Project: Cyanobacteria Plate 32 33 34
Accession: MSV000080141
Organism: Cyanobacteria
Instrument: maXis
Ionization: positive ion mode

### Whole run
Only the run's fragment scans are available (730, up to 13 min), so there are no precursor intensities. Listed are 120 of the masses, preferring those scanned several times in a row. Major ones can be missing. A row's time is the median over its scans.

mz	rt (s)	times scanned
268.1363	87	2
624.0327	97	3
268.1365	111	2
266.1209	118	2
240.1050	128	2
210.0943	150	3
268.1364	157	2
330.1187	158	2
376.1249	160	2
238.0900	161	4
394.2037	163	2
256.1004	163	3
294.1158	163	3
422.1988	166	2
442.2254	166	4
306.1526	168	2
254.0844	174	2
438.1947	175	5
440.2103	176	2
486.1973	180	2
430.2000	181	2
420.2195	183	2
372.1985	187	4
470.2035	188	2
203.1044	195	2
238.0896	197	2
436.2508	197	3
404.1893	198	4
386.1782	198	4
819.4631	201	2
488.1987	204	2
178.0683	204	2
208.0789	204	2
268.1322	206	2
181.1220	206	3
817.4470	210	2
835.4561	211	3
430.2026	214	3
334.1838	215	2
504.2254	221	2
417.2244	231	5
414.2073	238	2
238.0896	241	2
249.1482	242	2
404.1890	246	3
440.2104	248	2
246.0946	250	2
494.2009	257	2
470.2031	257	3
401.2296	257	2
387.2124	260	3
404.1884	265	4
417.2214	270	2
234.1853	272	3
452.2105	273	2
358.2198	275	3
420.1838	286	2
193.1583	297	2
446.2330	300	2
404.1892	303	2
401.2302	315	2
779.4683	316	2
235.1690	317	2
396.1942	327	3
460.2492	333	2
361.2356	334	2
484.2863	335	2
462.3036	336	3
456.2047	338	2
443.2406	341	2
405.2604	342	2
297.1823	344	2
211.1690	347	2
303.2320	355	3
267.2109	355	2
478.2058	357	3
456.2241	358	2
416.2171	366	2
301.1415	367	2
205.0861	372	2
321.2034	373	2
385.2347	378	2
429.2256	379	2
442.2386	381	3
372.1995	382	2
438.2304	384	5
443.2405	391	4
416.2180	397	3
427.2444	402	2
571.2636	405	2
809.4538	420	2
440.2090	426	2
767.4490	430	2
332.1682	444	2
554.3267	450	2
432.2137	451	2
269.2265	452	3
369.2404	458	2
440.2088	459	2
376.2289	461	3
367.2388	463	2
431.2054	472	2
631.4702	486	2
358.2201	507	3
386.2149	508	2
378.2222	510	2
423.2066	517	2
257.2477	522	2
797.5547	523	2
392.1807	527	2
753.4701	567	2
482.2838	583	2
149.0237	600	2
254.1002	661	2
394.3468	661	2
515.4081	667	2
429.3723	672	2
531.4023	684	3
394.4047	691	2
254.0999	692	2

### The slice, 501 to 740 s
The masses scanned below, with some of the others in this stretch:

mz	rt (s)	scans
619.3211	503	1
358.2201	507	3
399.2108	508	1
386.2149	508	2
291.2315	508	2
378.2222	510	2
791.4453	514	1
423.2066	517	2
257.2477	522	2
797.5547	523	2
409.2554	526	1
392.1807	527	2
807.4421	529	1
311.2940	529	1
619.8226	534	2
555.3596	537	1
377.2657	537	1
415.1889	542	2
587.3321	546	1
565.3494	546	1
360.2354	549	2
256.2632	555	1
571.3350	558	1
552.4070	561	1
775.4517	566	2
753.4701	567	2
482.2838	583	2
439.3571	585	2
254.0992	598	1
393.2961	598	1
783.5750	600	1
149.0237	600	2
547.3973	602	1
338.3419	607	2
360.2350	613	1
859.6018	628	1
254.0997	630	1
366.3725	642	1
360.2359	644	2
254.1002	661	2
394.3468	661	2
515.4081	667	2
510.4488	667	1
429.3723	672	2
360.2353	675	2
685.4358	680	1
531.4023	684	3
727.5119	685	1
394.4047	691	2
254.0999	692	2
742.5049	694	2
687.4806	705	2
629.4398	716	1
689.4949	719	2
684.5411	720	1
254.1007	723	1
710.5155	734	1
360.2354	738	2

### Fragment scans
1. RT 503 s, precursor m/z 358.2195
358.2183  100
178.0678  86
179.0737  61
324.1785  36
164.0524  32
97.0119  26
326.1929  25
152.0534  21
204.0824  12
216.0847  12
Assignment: Ion formula probably C22H32NOS+. (p = 0.56).
Candidates for C22H31NOS [M+H]+, with the chance of each:
  0.12 C=CCC(CCC=CC=CCCC=Cc1csc(C2CC2C)n1)OC (in silico)
  0.88 something else
Annotated peaks:
  m/z 164.0524 C9H10NS+
  m/z 178.0678 C10H12NS+
  m/z 179.0737 C13H9N+•
  m/z 216.0847 C13H14NS+
  m/z 324.1785 C21H26NS+
  m/z 326.1929 C21H28NS+ loss of CH4O
  m/z 358.2183 C22H32NOS+ (precursor)

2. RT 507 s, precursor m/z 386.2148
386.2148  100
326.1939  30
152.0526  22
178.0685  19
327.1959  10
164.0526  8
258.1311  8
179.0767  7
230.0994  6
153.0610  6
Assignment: Ion formula probably C23H32NO2S+. (p = 0.56).
Candidates for C23H31NO2S [M+H]+, with the chance of each:
  0.18 CC(=O)OC1CCC2C3CC=C4c5sc(C)nc5CCC4(C)C3CCC12C
  0.82 something else
Annotated peaks:
  m/z 164.0526 C9H10NS+
  m/z 178.0685 C10H12NS+
  m/z 179.0767 C10H13NS+•
  m/z 230.0994 C14H16NS+
  m/z 258.1311 C16H20NS+
  m/z 326.1939 C21H28NS+ loss of C2H4O2
  m/z 386.2148 C23H32NO2S+ (precursor)

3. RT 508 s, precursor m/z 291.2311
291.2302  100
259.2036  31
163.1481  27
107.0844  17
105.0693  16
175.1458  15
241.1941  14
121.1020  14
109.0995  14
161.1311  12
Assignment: Ion formula probably C19H31O2+.

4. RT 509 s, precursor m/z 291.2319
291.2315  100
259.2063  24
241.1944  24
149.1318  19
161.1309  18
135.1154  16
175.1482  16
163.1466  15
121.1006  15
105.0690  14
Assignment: Ion formula C19H31O2+; adduct and structure open. (p = 1.00).
Annotated peaks:
  m/z 105.0690 C8H9+
  m/z 121.1006 C9H13+
  m/z 149.1318 C11H17+
  m/z 175.1482 C13H19+
  m/z 241.1944 C18H25+
  m/z 259.2063 C18H27O+ loss of CH4O
  m/z 291.2315 C19H31O2+ (precursor)

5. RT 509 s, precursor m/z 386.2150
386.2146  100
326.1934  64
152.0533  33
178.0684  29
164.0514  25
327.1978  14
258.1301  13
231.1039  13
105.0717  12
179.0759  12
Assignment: Losses from the precursor: C2H4O2 to 326.1934.

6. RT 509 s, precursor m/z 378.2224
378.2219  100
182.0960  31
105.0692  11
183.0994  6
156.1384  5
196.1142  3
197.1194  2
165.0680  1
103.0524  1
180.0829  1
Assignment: [M+H]+ of C28H27N; best candidate, uncertain: 4-(1-phenylethyl)-N-[4-(1-phenylethyl)phenyl]aniline, CC(c1ccccc1)c1ccc(Nc2ccc(C(C)c3ccccc3)cc2)cc1. A better scan would help confirm this. (p = 0.62).
Candidates for C28H27N [M+H]+, with the chance of each:
  0.62 4-(1-phenylethyl)-N-[4-(1-phenylethyl)phenyl]aniline, CC(c1ccccc1)c1ccc(Nc2ccc(C(C)c3ccccc3)cc2)cc1
  0.38 something else
Annotated peaks:
  m/z 105.0692 C8H9+
  m/z 182.0960 C13H12N+
  m/z 378.2219 C28H28N+ (precursor)

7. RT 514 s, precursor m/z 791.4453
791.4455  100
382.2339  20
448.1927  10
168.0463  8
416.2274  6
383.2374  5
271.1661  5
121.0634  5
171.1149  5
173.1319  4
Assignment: By mass alone: 173.1319 C13H17+.

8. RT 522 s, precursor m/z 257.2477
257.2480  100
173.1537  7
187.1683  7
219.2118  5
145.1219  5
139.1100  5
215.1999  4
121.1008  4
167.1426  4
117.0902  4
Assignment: [M+H]+ of C16H32O2; a weak lead is Palmitic acid, CCCCCCCCCCCCCCCC(=O)O or something close to it.

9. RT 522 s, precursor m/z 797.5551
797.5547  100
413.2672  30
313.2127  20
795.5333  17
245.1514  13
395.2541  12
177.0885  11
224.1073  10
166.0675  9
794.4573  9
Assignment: Unassigned.

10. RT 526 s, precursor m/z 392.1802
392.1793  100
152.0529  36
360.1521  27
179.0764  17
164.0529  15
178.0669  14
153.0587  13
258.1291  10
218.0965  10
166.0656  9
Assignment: Losses from the precursor: CH4O to 360.1521.

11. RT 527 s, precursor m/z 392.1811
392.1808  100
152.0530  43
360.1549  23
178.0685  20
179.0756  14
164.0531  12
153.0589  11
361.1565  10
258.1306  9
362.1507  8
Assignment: Losses from the precursor: CH4O to 360.1549.

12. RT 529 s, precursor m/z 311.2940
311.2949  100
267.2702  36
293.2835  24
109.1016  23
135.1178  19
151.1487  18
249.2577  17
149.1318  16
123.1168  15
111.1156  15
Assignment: Ion formula probably C20H39O2+. (p = 0.71).
Candidates for C20H38O2 [M+H]+, with the chance of each:
  0.26 2-[(Z)-heptadec-8-enyl]-1,3-dioxolane, CCCCCCCCC=CCCCCCCCC1OCCO1
  0.74 something else
Annotated peaks:
  m/z 109.1016 C8H13+
  m/z 111.1156 C8H15+
  m/z 123.1168 C9H15+
  m/z 135.1178 C10H15+
  m/z 149.1318 C11H17+
  m/z 151.1487 C11H19+
  m/z 249.2577 C18H33+ loss of C2H6O2
  m/z 293.2835 C20H37O+ loss of H2O
  m/z 311.2949 C20H39O2+ (precursor)

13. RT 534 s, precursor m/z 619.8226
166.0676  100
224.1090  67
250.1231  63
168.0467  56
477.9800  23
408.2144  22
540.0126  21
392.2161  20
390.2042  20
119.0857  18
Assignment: By mass alone: 119.0857 C9H11+.

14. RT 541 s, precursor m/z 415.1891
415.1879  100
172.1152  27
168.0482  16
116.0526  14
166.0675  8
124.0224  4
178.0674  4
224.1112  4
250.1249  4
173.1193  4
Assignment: Unknown.

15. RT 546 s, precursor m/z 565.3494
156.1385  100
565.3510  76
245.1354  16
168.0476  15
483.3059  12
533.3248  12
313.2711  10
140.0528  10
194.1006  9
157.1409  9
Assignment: Losses from the precursor: CH4O to 533.3248.

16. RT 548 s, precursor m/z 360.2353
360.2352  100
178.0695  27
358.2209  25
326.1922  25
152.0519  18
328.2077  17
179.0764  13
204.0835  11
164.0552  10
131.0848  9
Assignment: C22H34NOS+; most likely C22H33NOS as [M+H]+. No structure assigned. (p = 0.74).
Candidates for C22H33NOS [M+H]+, with the chance of each:
  0.46 Curacin D, C=CCC(CCC=CC=CCCC=CC1CSC(C2CC2C)=N1)OC
  0.11 C=CCC(CCC(C)=CC=CCCC=CC1CSC(C2CC2)=N1)OC
  0.04 1-(2-ethyl-1,3-benzothiazol-1-ylidene)tridecan-2-one, CCCCCCCCCCCC(=O)C=S1C(CC)=Nc2ccccc21
  0.39 something else
Annotated peaks:
  m/z 131.0848 C10H11+
  m/z 178.0695 C10H12NS+
  m/z 179.0764 C10H13NS+•
  m/z 204.0835 C12H14NS+
  m/z 326.1922 C21H28NS+
  m/z 328.2077 C21H30NS+ loss of CH4O
  m/z 360.2352 C22H34NOS+ (precursor)

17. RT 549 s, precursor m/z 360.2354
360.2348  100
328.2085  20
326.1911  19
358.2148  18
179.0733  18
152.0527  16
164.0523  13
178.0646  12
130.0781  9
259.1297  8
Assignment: [M+H]+ of C22H33NOS; a weak lead is Curacin D, C=CCC(CCC=CC=CCCC=CC1CSC(C2CC2C)=N1)OC or something close to it.

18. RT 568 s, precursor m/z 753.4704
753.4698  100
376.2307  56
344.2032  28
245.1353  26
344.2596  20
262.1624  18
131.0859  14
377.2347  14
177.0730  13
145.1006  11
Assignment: By mass alone: 145.1006 C11H13+, 131.0859 C10H11+.

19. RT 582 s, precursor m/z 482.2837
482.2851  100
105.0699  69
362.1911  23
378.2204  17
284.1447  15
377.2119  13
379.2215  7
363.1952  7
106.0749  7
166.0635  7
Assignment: [M+H]+ of C36H35N; a weak lead is N,4-bis(1-phenylethyl)-N-[4-(1-phenylethyl)phenyl]aniline, CC(c1ccccc1)c1ccc(N(c2ccc(C(C)c3ccccc3)cc2)C(C)c2ccccc2)cc1 or something close to it. (p = 0.51).
Candidates for C36H35N [M+H]+, with the chance of each:
  0.34 N,4-bis(1-phenylethyl)-N-[4-(1-phenylethyl)phenyl]aniline, CC(c1ccccc1)c1ccc(N(c2ccc(C(C)c3ccccc3)cc2)C(C)c2ccccc2)cc1
  0.66 something else
Annotated peaks:
  m/z 105.0699 C8H9+
  m/z 284.1447 C21H18N+
  m/z 362.1911 C27H24N+
  m/z 377.2119 C28H27N+•
  m/z 378.2204 C28H28N+
  m/z 482.2851 C36H36N+ (precursor)

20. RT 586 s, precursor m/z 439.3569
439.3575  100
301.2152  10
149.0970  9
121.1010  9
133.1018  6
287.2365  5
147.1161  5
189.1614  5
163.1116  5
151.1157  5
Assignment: Ion formula C30H47O2+; adduct and structure open.

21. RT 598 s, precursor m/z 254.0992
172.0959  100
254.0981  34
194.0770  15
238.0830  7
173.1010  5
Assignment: C10H17NNaO5+; most likely C10H17NO5 as [M+Na]+. No structure assigned. (p = 0.90). Likely class: Carboxylic acids and derivatives.
Candidates for C10H17NO5 [M+Na]+, with the chance of each:
  0.42 2-[acetyl(2-acetyloxyethyl)amino]ethyl acetate, CC(=O)OCCN(CCOC(C)=O)C(C)=O
  0.04 (2-acetamido-3-acetyloxybutyl) acetate, CC(=O)NC(COC(C)=O)C(C)OC(C)=O
  0.03 CC(=O)OCC(COC(C)=O)N(C)C(C)=O (in silico)
  0.51 something else
Annotated peaks:
  m/z 172.0959 C8H14NO3+ loss of C2H3NaO2
  m/z 254.0981 C10H17NNaO5+ (precursor)

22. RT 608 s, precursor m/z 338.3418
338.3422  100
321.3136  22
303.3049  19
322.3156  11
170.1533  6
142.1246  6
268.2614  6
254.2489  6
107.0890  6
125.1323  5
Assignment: Probably FA 22:1 amide, C22H43NO, as [M+H]+. (p = 0.90).
Annotated peaks:
  m/z 125.1323 C9H17+
  m/z 170.1533 C10H20NO+
  m/z 254.2489 C16H32NO+ loss of C6H12
  m/z 303.3049 C22H39+ loss of H2O + NH3
  m/z 321.3136 C22H41O+ loss of NH3
  m/z 338.3422 C22H44NO+ (precursor)

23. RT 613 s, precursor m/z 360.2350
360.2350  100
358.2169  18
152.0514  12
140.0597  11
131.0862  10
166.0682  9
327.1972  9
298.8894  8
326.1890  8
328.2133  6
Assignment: Ion formula probably C22H34NOS+.

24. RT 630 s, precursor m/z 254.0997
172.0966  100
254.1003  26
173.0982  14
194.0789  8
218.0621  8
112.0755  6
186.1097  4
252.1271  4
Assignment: C10H17NNaO5+; most likely C10H17NO5 as [M+Na]+. No structure assigned. (p = 0.91). Likely class: Carboxylic acids and derivatives.
Candidates for C10H17NO5 [M+Na]+, with the chance of each:
  0.42 2-[acetyl(2-acetyloxyethyl)amino]ethyl acetate, CC(=O)OCCN(CCOC(C)=O)C(C)=O
  0.04 (2-acetamido-3-acetyloxybutyl) acetate, CC(=O)NC(COC(C)=O)C(C)OC(C)=O
  0.03 CC(=O)OCC(COC(C)=O)N(C)C(C)=O (in silico)
  0.51 something else
Annotated peaks:
  m/z 112.0755 C6H10NO+
  m/z 172.0966 C8H14NO3+ loss of C2H3NaO2
  m/z 194.0789 C8H13NNaO3+ loss of C2H4O2
  m/z 254.1003 C10H17NNaO5+ (precursor)

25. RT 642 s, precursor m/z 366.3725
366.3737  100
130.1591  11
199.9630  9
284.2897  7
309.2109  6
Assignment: Ion formula probably C24H48NO+.

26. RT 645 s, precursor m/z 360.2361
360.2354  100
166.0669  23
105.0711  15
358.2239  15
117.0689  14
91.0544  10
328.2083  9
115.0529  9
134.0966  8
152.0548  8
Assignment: Ion formula probably C22H34NOS+. A better scan would help confirm this.

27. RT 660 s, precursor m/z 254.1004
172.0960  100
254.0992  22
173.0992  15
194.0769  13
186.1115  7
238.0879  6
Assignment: C10H17NNaO5+; most likely C10H17NO5 as [M+Na]+. No structure assigned. (p = 0.91). Likely class: Carboxylic acids and derivatives.
Candidates for C10H17NO5 [M+Na]+, with the chance of each:
  0.42 2-[acetyl(2-acetyloxyethyl)amino]ethyl acetate, CC(=O)OCCN(CCOC(C)=O)C(C)=O
  0.04 (2-acetamido-3-acetyloxybutyl) acetate, CC(=O)NC(COC(C)=O)C(C)OC(C)=O
  0.03 CC(=O)OCC(COC(C)=O)N(C)C(C)=O (in silico)
  0.51 something else
Annotated peaks:
  m/z 172.0960 C8H14NO3+ loss of C2H3NaO2
  m/z 186.1115 C9H16NO3+ loss of CHNaO2
  m/z 254.0992 C10H17NNaO5+ (precursor)

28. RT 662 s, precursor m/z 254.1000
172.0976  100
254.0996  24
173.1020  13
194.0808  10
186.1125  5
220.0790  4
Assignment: C10H17NNaO5+; most likely C10H17NO5 as [M+Na]+. No structure assigned. (p = 0.91). Likely class: Carboxylic acids and derivatives.
Candidates for C10H17NO5 [M+Na]+, with the chance of each:
  0.42 2-[acetyl(2-acetyloxyethyl)amino]ethyl acetate, CC(=O)OCCN(CCOC(C)=O)C(C)=O
  0.04 (2-acetamido-3-acetyloxybutyl) acetate, CC(=O)NC(COC(C)=O)C(C)OC(C)=O
  0.03 CC(=O)OCC(COC(C)=O)N(C)C(C)=O (in silico)
  0.51 something else
Annotated peaks:
  m/z 172.0976 C8H14NO3+ loss of C2H3NaO2
  m/z 186.1125 C9H16NO3+ loss of CHNaO2
  m/z 194.0808 C10H12NO3+
  m/z 254.0996 C10H17NNaO5+ (precursor)

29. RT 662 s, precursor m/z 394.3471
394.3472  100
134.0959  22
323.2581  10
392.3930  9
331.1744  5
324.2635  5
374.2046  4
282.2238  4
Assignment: Ion formula C28H44N+; adduct and structure open. A better scan would help confirm this.

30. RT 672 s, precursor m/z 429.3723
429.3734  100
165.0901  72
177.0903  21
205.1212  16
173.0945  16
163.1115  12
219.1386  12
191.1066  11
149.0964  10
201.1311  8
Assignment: Ion formula C29H49O2+; adduct and structure open. (p = 0.98). Likely class: Prenol lipids.
Annotated peaks:
  m/z 149.0964 C10H13O+
  m/z 163.1115 C11H15O+
  m/z 165.0901 C10H13O2+
  m/z 177.0903 C11H13O2+
  m/z 191.1066 C12H15O2+
  m/z 205.1212 C13H17O2+
  m/z 219.1386 C14H19O2+
  m/z 429.3734 C29H49O2+ (precursor)

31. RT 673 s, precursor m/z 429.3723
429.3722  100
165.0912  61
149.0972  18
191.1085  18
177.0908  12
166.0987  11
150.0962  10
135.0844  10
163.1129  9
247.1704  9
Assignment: Ion formula C29H49O2+; adduct and structure open. (p = 0.97).
Annotated peaks:
  m/z 165.0912 C10H13O2+
  m/z 166.0987 C10H14O2+•
  m/z 177.0908 C11H13O2+
  m/z 247.1704 C16H23O2+
  m/z 429.3722 C29H49O2+ (precursor)

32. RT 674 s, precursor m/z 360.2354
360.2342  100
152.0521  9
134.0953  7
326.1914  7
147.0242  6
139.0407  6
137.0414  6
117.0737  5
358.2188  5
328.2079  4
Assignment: Ion formula probably C22H34NOS+. (p = 0.55).
Candidates for C22H33NOS [M+H]+, with the chance of each:
  0.43 Curacin D, C=CCC(CCC=CC=CCCC=CC1CSC(C2CC2C)=N1)OC
  0.57 something else
Annotated peaks:
  m/z 117.0737 C6H13S+
  m/z 134.0953 C9H12N+
  m/z 137.0414 C8H9S+
  m/z 326.1914 C21H28NS+
  m/z 328.2079 C21H30NS+ loss of CH4O
  m/z 360.2342 C22H34NOS+ (precursor)

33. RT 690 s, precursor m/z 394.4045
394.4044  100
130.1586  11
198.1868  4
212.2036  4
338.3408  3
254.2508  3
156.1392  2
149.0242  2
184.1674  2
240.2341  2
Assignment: Ion formula C26H52NO+; adduct and structure open. A better scan would help confirm this.

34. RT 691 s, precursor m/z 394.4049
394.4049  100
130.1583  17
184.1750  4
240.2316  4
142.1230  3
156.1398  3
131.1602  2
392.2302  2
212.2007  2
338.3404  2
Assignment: C26H52NO+; most likely C26H51NO as [M+H]+. No structure assigned. (p = 0.88). Likely class: Fatty Acyls.
Candidates for C26H51NO [M+H]+, with the chance of each:
  0.46 N-octyloctadec-9-enamide, CCCCCCCCC=CCCCCCCCC(=O)NCCCCCCCC
  0.15 N,N-dibutyloctadec-9-enamide, CCCCCCCCC=CCCCCCCCC(=O)N(CCCC)CCCC
  0.06 N-butyldocos-13-enamide, CCCCCCCCC=CCCCCCCCCCCCC(=O)NCCCC
  0.33 something else
Annotated peaks:
  m/z 130.1583 C8H20N+
  m/z 142.1230 C8H16NO+
  m/z 212.2007 C13H26NO+
  m/z 240.2316 C15H30NO+
  m/z 338.3404 C22H44NO+ loss of C4H8
  m/z 394.4049 C26H52NO+ (precursor)

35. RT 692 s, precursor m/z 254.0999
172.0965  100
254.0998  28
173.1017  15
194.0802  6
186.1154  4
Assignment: C10H17NNaO5+; most likely C10H17NO5 as [M+Na]+. No structure assigned. (p = 0.91).
Candidates for C10H17NO5 [M+Na]+, with the chance of each:
  0.42 2-[acetyl(2-acetyloxyethyl)amino]ethyl acetate, CC(=O)OCCN(CCOC(C)=O)C(C)=O
  0.04 (2-acetamido-3-acetyloxybutyl) acetate, CC(=O)NC(COC(C)=O)C(C)OC(C)=O
  0.03 CC(=O)OCC(COC(C)=O)N(C)C(C)=O (in silico)
  0.51 something else
Annotated peaks:
  m/z 172.0965 C8H14NO3+ loss of C2H3NaO2
  m/z 194.0802 C10H12NO3+
  m/z 254.0998 C10H17NNaO5+ (precursor)

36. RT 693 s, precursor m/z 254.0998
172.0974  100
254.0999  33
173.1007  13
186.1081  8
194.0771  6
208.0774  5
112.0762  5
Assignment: C10H17NNaO5+; most likely C10H17NO5 as [M+Na]+. No structure assigned. A better scan would help confirm this. (p = 0.77).
Candidates for C10H17NO5 [M+Na]+, with the chance of each:
  0.33 2-[acetyl(2-acetyloxyethyl)amino]ethyl acetate, CC(=O)OCCN(CCOC(C)=O)C(C)=O
  0.67 something else
Annotated peaks:
  m/z 112.0762 C6H10NO+
  m/z 172.0974 C8H14NO3+ loss of C2H3NaO2
  m/z 254.0999 C10H17NNaO5+ (precursor)

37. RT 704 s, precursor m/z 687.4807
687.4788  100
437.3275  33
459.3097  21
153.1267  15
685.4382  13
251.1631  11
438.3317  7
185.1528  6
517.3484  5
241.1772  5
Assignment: Ion formula probably C39H68NaO8+. (p = 0.51).
Annotated peaks:
  m/z 153.1267 C10H17O+
  m/z 185.1528 C11H21O2+
  m/z 241.1772 C12H26NaO3+
  m/z 437.3275 C26H45O5+
  m/z 517.3484 C29H50NaO6+
  m/z 687.4788 C39H68NaO8+ (precursor)

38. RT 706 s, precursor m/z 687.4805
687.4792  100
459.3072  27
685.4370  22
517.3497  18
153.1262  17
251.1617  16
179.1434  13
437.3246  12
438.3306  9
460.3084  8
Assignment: Ion formula probably C39H68NaO8+. (p = 0.51).
Annotated peaks:
  m/z 179.1434 C12H19O+
  m/z 251.1617 C13H24NaO3+
  m/z 687.4792 C39H68NaO8+ (precursor)

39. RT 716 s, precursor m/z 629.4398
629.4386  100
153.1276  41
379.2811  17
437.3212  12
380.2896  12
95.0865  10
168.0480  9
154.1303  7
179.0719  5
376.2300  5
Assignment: By mass alone: 153.1276 C10H17O+, 95.0865 C7H11+.

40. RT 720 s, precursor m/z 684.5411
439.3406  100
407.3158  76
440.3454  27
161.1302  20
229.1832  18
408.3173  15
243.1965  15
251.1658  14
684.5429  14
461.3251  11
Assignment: C39H74NO8+; most likely C39H70O8 as [M+NH4]+. No structure assigned. This ion alone may not settle the call. (p = 0.81).
Annotated peaks:
  m/z 229.1832 C16H23N+•
  m/z 243.1965 C14H27O3+
  m/z 251.1658 C18H21N+•
  m/z 407.3158 C25H43O4+
  m/z 439.3406 C26H47O5+
  m/z 684.5429 C39H74NO8+ (precursor)

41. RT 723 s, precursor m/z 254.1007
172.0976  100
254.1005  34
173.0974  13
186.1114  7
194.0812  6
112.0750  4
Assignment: C10H17NNaO5+; most likely C10H17NO5 as [M+Na]+. No structure assigned. (p = 0.91). Likely class: Carboxylic acids and derivatives.
Candidates for C10H17NO5 [M+Na]+, with the chance of each:
  0.42 2-[acetyl(2-acetyloxyethyl)amino]ethyl acetate, CC(=O)OCCN(CCOC(C)=O)C(C)=O
  0.04 (2-acetamido-3-acetyloxybutyl) acetate, CC(=O)NC(COC(C)=O)C(C)OC(C)=O
  0.03 CC(=O)OCC(COC(C)=O)N(C)C(C)=O (in silico)
  0.51 something else
Annotated peaks:
  m/z 112.0750 C6H10NO+
  m/z 172.0976 C8H14NO3+ loss of C2H3NaO2
  m/z 186.1114 C9H16NO3+ loss of CHNaO2
  m/z 194.0812 C10H12NO3+
  m/z 254.1005 C10H17NNaO5+ (precursor)

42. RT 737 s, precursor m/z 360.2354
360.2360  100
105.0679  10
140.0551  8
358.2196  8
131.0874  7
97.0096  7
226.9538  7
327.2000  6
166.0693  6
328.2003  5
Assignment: Ion formula probably C22H34NOS+. A better scan would help confirm this.

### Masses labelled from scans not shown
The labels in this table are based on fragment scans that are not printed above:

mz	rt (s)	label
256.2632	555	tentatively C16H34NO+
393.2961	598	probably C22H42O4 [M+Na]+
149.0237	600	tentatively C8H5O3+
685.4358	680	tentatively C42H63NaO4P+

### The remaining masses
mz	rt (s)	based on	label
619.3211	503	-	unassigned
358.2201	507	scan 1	tentatively C22H32NOS+
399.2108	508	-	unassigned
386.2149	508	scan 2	tentatively C23H32NO2S+
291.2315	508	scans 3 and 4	tentatively C19H31O2+
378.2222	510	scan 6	tentatively 4-(1-phenylethyl)-N-[4-(1-phenylethyl)phenyl]aniline, C28H27N [M+H]+, usually a lab contaminant
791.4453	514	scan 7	unassigned
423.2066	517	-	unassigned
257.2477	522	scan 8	tentatively Palmitic acid or an isomer, C16H32O2 [M+H]+
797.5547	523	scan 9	unassigned
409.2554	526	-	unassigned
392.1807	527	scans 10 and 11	unassigned
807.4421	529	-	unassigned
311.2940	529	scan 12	tentatively C20H39O2+
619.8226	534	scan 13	unassigned
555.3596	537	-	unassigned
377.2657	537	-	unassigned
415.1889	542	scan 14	unassigned
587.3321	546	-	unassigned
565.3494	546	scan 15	unassigned
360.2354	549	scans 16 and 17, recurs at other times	tentatively Curacin D or an isomer, C22H33NOS [M+H]+ (perhaps background, or a peak's tail)
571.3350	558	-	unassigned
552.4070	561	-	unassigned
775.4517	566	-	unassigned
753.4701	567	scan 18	unassigned
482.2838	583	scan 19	tentatively N,4-bis(1-phenylethyl)-N-[4-(1-phenylethyl)phenyl]aniline or an isomer, C36H35N [M+H]+, usually a lab contaminant
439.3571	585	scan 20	probably C30H47O2+
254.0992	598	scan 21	probably C10H17NO5 [M+Na]+
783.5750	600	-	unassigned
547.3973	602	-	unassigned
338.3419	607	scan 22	likely FA 22:1 amide, C22H43NO [M+H]+, usually a lab contaminant
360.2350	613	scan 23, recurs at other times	tentatively C22H34NOS+ (perhaps background, or a peak's tail)
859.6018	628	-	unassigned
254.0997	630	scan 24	probably C10H17NO5 [M+Na]+
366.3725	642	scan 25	tentatively C24H48NO+
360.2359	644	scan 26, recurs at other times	tentatively C22H34NOS+ (perhaps background, or a peak's tail)
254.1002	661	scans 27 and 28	probably C10H17NO5 [M+Na]+
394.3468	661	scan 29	probably C28H44N+
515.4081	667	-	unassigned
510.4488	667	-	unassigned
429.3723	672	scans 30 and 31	C29H49O2+
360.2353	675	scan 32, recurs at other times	tentatively C22H34NOS+ (perhaps background, or a peak's tail)
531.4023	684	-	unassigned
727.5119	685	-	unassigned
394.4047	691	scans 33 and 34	probably C26H51NO [M+H]+
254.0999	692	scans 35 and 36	probably C10H17NO5 [M+Na]+
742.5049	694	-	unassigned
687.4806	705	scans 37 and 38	tentatively C39H68NaO8+
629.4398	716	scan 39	unassigned
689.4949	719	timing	probably [M+Na]+ of the molecule that gives 684.5411 (C39H70O8)
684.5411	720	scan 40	probably C39H70O8 [M+NH4]+
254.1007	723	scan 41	probably C10H17NO5 [M+Na]+
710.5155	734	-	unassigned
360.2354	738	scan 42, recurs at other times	tentatively C22H34NOS+ (perhaps background, or a peak's tail)

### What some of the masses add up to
- At 720 s, 2 masses probably come from one molecule, C39H70O8: 684.5411 [M+NH4]+ and 689.4949 [M+Na]+.